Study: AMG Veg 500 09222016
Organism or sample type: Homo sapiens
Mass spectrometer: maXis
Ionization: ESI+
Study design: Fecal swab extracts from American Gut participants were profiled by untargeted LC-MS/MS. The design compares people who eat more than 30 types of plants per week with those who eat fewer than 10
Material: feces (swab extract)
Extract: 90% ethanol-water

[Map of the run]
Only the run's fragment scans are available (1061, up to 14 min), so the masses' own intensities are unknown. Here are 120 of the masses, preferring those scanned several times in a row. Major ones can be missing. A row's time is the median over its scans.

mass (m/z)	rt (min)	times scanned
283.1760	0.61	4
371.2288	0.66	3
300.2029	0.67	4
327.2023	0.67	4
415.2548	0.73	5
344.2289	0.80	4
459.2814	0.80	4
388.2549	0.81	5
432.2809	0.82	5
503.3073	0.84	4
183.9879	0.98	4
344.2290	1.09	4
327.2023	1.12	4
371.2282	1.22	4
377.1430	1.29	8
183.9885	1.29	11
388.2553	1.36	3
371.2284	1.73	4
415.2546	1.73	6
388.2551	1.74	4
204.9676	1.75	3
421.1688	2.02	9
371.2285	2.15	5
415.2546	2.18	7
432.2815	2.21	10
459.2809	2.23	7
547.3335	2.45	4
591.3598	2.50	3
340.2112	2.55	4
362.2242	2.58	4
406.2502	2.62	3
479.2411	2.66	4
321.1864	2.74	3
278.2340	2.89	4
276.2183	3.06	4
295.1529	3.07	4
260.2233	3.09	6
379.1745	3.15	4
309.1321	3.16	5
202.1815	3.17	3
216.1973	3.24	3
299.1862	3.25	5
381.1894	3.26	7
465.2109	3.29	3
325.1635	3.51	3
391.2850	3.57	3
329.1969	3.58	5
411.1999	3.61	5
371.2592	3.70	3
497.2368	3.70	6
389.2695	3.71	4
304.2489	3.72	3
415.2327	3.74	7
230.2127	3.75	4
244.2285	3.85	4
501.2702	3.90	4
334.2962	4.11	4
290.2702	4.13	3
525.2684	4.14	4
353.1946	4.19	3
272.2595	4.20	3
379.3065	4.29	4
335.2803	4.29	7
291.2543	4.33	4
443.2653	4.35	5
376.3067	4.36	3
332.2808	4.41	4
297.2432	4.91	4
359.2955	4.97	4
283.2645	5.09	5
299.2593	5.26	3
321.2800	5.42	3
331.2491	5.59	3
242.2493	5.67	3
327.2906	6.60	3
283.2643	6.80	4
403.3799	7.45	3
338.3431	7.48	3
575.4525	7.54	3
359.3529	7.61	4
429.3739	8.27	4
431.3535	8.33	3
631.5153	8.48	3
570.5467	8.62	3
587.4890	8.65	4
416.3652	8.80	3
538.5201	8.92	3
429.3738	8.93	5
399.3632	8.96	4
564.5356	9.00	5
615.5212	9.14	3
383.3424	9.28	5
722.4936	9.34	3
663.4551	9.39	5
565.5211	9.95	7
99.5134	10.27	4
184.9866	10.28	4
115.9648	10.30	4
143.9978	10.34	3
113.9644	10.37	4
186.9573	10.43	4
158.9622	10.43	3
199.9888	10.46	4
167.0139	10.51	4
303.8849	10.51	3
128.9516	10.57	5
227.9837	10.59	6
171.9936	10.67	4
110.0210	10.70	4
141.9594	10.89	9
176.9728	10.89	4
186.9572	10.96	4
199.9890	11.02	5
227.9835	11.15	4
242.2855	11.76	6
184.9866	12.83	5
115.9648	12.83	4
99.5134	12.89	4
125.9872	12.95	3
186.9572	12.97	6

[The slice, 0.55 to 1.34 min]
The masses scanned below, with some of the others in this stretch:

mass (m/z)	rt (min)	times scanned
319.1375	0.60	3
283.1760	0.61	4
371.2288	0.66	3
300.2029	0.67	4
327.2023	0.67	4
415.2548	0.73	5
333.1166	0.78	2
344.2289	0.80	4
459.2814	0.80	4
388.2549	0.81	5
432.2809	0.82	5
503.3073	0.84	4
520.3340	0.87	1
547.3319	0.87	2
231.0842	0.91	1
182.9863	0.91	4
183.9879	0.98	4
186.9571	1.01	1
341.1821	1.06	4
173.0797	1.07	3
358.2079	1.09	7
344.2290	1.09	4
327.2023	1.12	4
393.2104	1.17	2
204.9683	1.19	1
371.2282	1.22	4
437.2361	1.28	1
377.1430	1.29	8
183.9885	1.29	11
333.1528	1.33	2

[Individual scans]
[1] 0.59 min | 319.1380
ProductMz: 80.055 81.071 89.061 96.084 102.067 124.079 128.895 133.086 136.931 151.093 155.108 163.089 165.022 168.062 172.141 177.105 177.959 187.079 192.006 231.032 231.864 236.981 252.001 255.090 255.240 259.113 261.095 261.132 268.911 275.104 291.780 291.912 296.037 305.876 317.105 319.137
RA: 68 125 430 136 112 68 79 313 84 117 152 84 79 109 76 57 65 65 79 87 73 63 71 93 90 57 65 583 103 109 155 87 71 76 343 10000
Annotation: Fragments with one fitting formula: 155.108 C9H15O2+, 81.071 C6H9+. Formula: undetermined. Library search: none.

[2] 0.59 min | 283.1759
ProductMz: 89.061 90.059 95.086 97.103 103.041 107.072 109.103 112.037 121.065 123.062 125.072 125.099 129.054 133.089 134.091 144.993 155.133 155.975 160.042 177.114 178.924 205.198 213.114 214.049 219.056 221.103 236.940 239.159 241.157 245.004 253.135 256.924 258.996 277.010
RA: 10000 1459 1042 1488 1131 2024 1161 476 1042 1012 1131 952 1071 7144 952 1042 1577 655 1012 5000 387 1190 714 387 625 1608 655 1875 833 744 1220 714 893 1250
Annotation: Fragments with one fitting formula: 125.072 C6H9N2O+. Formula: undetermined. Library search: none.

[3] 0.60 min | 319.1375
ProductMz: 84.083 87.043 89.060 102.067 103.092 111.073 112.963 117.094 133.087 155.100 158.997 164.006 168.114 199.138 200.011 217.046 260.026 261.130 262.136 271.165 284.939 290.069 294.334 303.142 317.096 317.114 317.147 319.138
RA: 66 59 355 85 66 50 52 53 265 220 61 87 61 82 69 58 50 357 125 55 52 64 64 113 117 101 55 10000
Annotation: Fragments with one fitting formula: 133.087 C6H13O3+, 102.067 C3H8N3O+, 89.060 C4H9O2+. Formula: undetermined. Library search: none.

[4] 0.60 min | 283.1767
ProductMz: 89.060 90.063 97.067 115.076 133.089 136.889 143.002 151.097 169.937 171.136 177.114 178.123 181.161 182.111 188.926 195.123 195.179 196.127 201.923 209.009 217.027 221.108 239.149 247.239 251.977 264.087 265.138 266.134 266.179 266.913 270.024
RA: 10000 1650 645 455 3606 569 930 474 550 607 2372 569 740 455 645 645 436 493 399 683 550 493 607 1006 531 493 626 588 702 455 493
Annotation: [M+H]+ of C12H26O7; best candidate, uncertain: Hexaethylene glycol, OCCOCCOCCOCCOCCOCCO. This scan alone may not settle the call. (p = 0.51).
Peak formulas, by exact mass: 195.123 = C8H19O5+ (C4H8O2 lost); 177.114 = C8H17O4+; 151.097 = C6H15O4+; 115.076 = C6H11O2+; 89.060 = C4H9O2+
Chance of each structure for C12H26O7 [M+H]+: 51% Hexaethylene glycol, OCCOCCOCCOCCOCCOCCO; 49% other

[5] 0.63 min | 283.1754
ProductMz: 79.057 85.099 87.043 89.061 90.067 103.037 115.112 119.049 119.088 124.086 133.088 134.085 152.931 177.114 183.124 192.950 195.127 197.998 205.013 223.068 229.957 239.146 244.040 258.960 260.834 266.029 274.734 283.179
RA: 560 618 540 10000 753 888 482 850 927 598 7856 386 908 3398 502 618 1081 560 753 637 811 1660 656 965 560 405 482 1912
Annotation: [M+H]+ of C12H26O7; best candidate, uncertain: Hexaethylene glycol, OCCOCCOCCOCCOCCOCCO. This scan alone may not settle the call. (p = 0.54).
Peak formulas, by exact mass: 283.179 = C12H27O7+ (precursor); 177.114 = C8H17O4+; 119.049 = C8H7O+; 115.112 = C7H15O+; 89.061 = C4H9O2+
Chance of each structure for C12H26O7 [M+H]+: 54% Hexaethylene glycol, OCCOCCOCCOCCOCCOCCO; 46% other

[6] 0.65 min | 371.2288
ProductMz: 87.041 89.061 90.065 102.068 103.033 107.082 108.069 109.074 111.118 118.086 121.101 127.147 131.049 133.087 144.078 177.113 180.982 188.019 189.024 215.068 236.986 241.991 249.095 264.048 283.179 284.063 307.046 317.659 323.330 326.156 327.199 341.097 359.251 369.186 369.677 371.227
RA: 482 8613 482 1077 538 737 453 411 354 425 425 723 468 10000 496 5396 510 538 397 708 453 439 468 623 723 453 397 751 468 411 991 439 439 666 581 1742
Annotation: Composition C16H35O9+; not identified further. This scan alone may not settle the call. (p = 0.96).
Peak formulas, by exact mass: 371.227 = C16H35O9+ (precursor); 177.113 = C8H17O4+; 133.087 = C6H13O3+; 131.049 = C9H7O+; 121.101 = C9H13+

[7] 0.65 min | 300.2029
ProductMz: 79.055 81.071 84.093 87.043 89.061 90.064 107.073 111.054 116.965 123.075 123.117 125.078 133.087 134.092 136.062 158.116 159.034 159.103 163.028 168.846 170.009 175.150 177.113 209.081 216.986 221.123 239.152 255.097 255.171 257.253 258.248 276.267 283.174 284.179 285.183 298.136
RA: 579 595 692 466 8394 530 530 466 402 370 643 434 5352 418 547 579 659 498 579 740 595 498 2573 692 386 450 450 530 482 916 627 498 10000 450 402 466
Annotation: Comes out with scan 4, and the two masses fit one molecule, C12H26O7, as [M+H]+ there and [M+NH4]+ here. So this ion is probably C12H30NO7+.
Peak formulas, by exact mass: 159.103 = C8H15O3+; 133.087 = C6H13O3+; 123.117 = C9H15+; 89.061 = C4H9O2+; 81.071 = C6H9+; 79.055 = C6H7+

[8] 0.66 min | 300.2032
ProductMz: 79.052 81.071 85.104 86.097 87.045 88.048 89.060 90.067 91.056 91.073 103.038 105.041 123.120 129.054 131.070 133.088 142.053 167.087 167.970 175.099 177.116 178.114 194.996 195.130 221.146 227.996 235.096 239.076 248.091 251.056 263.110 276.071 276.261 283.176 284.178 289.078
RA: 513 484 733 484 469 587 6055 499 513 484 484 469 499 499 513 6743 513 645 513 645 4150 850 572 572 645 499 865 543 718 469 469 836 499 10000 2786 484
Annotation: Comes out with scan 4, and the two masses fit one molecule, C12H26O7, as [M+H]+ there and [M+NH4]+ here. [M+NH4]+ of C12H26O7; best candidate, uncertain: Hexaethylene glycol, OCCOCCOCCOCCOCCOCCO. This scan alone may not settle the call. (p = 0.54).
Peak formulas, by exact mass: 283.176 = C12H27O7+ (NH3 lost); 89.060 = C4H9O2+; 87.045 = C4H7O2+
Chance of each structure for C12H26O7 [M+NH4]+: 54% Hexaethylene glycol, OCCOCCOCCOCCOCCOCCO; 46% other

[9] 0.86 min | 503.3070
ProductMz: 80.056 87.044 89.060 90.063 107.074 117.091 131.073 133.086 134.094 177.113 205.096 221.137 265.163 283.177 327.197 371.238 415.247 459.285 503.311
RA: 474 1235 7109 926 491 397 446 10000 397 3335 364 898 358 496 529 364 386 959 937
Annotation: C22H46O12, [M+H]+: undecaethylene glycol or an isomer (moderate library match). OCCOCCOCCOCCOCCOCCOCCOCCOCCOCCOCCO. Belongs to Organooxygen compounds.
Peak formulas, by exact mass: 503.311 = C22H47O12+ (precursor); 459.285 = C20H43O11+ (C2H4O lost); 283.177 = C12H27O7+; 177.113 = C8H17O4+; 133.086 = C6H13O3+; 117.091 = C6H13O2+; 89.060 = C4H9O2+; 87.044 = C4H7O2+

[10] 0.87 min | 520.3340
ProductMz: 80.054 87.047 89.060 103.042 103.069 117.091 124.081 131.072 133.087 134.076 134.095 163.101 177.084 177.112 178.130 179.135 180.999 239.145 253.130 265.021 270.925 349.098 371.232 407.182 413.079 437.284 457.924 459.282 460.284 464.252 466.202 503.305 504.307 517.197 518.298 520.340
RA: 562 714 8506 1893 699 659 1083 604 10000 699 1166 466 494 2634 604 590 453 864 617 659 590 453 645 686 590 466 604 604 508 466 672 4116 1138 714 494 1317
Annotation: Appears at about the same time as scan 9, and together they fit one molecule, C22H46O12, as [M+H]+ there and [M+NH4]+ here. [M+NH4]+ of C22H46O12, probably undecaethylene glycol, OCCOCCOCCOCCOCCOCCOCCOCCOCCOCCOCCO. (p = 0.83). Class: Organooxygen compounds.
Peak formulas, by exact mass: 520.340 = C22H50NO12+ (precursor); 459.282 = C20H43O11+ (C2H7NO lost); 253.130 = C10H21O7+; 239.145 = C17H19O+; 180.999 = C4H5O8+; 133.087 = C6H13O3+; 117.091 = C6H13O2+; 89.060 = C4H9O2+
Chance of each structure for C22H46O12 [M+NH4]+: 83% undecaethylene glycol, OCCOCCOCCOCCOCCOCCOCCOCCOCCOCCOCCO; 17% other

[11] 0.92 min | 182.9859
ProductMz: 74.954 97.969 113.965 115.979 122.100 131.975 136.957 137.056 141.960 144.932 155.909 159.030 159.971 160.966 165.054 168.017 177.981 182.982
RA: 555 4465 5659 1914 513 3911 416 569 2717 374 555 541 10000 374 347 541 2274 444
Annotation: Likely inorganic or metal-containing ion. (p = 0.80)

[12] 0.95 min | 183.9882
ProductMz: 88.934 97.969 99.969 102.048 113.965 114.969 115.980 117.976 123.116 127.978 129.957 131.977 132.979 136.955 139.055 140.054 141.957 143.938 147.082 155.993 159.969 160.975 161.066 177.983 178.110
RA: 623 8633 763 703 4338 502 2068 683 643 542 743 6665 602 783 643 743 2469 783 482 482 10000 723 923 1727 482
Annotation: Likely inorganic or metal-containing ion. (p = 0.80)

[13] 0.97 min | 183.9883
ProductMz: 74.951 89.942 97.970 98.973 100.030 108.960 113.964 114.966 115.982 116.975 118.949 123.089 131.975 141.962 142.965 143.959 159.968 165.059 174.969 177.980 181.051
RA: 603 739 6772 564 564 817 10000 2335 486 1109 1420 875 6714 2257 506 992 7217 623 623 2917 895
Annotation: Likely inorganic or metal-containing ion. (p = 0.80)

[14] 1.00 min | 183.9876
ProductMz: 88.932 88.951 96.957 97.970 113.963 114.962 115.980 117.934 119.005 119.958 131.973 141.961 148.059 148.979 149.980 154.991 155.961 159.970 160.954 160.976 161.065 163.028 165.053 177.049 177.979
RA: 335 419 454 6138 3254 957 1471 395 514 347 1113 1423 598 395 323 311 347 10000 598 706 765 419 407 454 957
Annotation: Likely inorganic or metal-containing ion. (p = 0.80)

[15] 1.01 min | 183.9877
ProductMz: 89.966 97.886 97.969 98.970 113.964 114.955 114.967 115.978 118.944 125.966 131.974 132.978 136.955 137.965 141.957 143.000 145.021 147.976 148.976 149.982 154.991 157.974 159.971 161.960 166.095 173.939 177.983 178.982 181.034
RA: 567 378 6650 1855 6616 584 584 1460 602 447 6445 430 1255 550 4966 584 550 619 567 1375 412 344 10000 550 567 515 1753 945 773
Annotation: Likely inorganic or metal-containing ion. (p = 0.80)

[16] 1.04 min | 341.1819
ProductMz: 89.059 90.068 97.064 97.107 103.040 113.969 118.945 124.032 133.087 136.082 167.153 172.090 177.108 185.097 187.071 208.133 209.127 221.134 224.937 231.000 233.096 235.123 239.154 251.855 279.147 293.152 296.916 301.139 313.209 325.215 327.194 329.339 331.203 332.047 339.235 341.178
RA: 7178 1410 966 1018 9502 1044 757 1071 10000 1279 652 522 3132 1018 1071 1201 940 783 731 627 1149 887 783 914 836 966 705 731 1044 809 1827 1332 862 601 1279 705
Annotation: Fragments with one fitting formula: 133.087 C6H13O3+, 103.040 C4H7O3+. Formula: undetermined. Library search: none.

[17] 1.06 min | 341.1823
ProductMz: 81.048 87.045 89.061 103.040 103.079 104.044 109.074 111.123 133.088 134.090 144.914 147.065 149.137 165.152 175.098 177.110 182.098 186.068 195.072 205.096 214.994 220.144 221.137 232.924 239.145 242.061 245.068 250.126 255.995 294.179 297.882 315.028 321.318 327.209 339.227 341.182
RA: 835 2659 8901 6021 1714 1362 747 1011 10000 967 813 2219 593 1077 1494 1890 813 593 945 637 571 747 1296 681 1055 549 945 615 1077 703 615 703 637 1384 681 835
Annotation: Mass differences fit C6H8O6 to 165.152. Fragments with one fitting formula: 103.040 C4H7O3+, 87.045 C4H7O2+. Formula: undetermined. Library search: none.

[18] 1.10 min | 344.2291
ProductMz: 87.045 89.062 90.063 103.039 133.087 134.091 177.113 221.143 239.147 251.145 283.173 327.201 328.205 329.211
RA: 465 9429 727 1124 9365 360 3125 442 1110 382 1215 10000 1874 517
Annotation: [M+NH4]+ of C14H30O8; best candidate, uncertain: heptaethylene glycol, OCCOCCOCCOCCOCCOCCOCCO. This scan alone may not settle the call. (p = 0.53).
Peak formulas, by exact mass: 327.201 = C14H31O8+ (NH3 lost); 177.113 = C8H17O4+; 133.087 = C6H13O3+; 103.039 = C4H7O3+; 87.045 = C4H7O2+
Chance of each structure for C14H30O8 [M+NH4]+: 53% heptaethylene glycol, OCCOCCOCCOCCOCCOCCOCCO; 47% other

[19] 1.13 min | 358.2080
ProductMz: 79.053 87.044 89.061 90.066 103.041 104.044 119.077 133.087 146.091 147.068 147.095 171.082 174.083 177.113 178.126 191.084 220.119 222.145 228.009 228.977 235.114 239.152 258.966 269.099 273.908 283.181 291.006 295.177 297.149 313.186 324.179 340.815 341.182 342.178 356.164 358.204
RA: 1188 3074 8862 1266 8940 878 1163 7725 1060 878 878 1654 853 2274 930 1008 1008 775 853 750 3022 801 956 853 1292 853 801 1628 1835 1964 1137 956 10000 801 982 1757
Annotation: Likely magnesium adduct ion: MgC16H33N3O2Cl+. (p = 0.54)

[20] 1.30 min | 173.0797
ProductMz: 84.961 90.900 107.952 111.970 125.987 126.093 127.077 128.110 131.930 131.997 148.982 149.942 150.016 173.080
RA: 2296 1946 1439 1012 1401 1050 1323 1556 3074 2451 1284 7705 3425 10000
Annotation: Formula: undetermined. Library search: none.

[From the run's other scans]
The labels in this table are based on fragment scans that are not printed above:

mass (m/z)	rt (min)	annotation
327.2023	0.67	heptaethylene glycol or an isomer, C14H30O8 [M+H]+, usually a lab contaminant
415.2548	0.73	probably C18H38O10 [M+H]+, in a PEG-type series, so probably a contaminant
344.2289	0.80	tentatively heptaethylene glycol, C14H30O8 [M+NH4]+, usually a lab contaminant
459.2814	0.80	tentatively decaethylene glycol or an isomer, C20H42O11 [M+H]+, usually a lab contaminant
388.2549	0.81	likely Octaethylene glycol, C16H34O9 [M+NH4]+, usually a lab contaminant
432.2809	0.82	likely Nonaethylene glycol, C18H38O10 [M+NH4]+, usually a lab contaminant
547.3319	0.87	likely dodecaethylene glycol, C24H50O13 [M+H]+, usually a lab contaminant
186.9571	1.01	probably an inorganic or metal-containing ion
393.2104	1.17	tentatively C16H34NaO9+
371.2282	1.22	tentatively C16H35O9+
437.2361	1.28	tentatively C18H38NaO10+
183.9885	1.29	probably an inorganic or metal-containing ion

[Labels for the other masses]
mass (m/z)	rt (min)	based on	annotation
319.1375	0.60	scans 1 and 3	unknown
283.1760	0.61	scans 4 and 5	tentatively Hexaethylene glycol, C12H26O7 [M+H]+, usually a lab contaminant
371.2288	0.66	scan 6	probably C16H35O9+, in a PEG-type series, so probably a contaminant
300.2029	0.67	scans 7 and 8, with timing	probably [M+NH4]+ of the molecule that gives 283.1760 (tentatively Hexaethylene glycol), usually a lab contaminant
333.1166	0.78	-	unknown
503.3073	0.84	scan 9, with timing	probably [M+H]+ of the molecule that gives 520.3340 (likely undecaethylene glycol), usually a lab contaminant
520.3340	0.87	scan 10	likely undecaethylene glycol, C22H46O12 [M+NH4]+, usually a lab contaminant
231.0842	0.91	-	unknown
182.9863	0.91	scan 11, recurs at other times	probably an inorganic or metal-containing ion (perhaps background, or a peak's tail)
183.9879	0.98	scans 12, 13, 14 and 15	probably an inorganic or metal-containing ion
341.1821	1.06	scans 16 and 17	unknown
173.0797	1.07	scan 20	unknown
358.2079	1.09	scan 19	probably a magnesium adduct ion
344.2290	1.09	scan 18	tentatively heptaethylene glycol, C14H30O8 [M+NH4]+, usually a lab contaminant
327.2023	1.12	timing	probably [M+H]+ of the molecule that gives 344.2290 (tentatively heptaethylene glycol), usually a lab contaminant
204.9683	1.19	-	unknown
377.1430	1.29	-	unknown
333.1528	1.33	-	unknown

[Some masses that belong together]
- At 0.61 min, 2 masses probably come from one molecule, tentatively Hexaethylene glycol (C12H26O7), usually a lab contaminant: 283.1760 [M+H]+ and 300.2029 [M+NH4]+.
- At 0.87 min, 2 masses probably come from one molecule, likely undecaethylene glycol (C22H46O12), usually a lab contaminant: 520.3340 [M+NH4]+ and 503.3073 [M+H]+.
- At 1.09 min, 2 masses probably come from one molecule, tentatively heptaethylene glycol (C14H30O8), usually a lab contaminant: 344.2290 [M+NH4]+ and 327.2023 [M+H]+.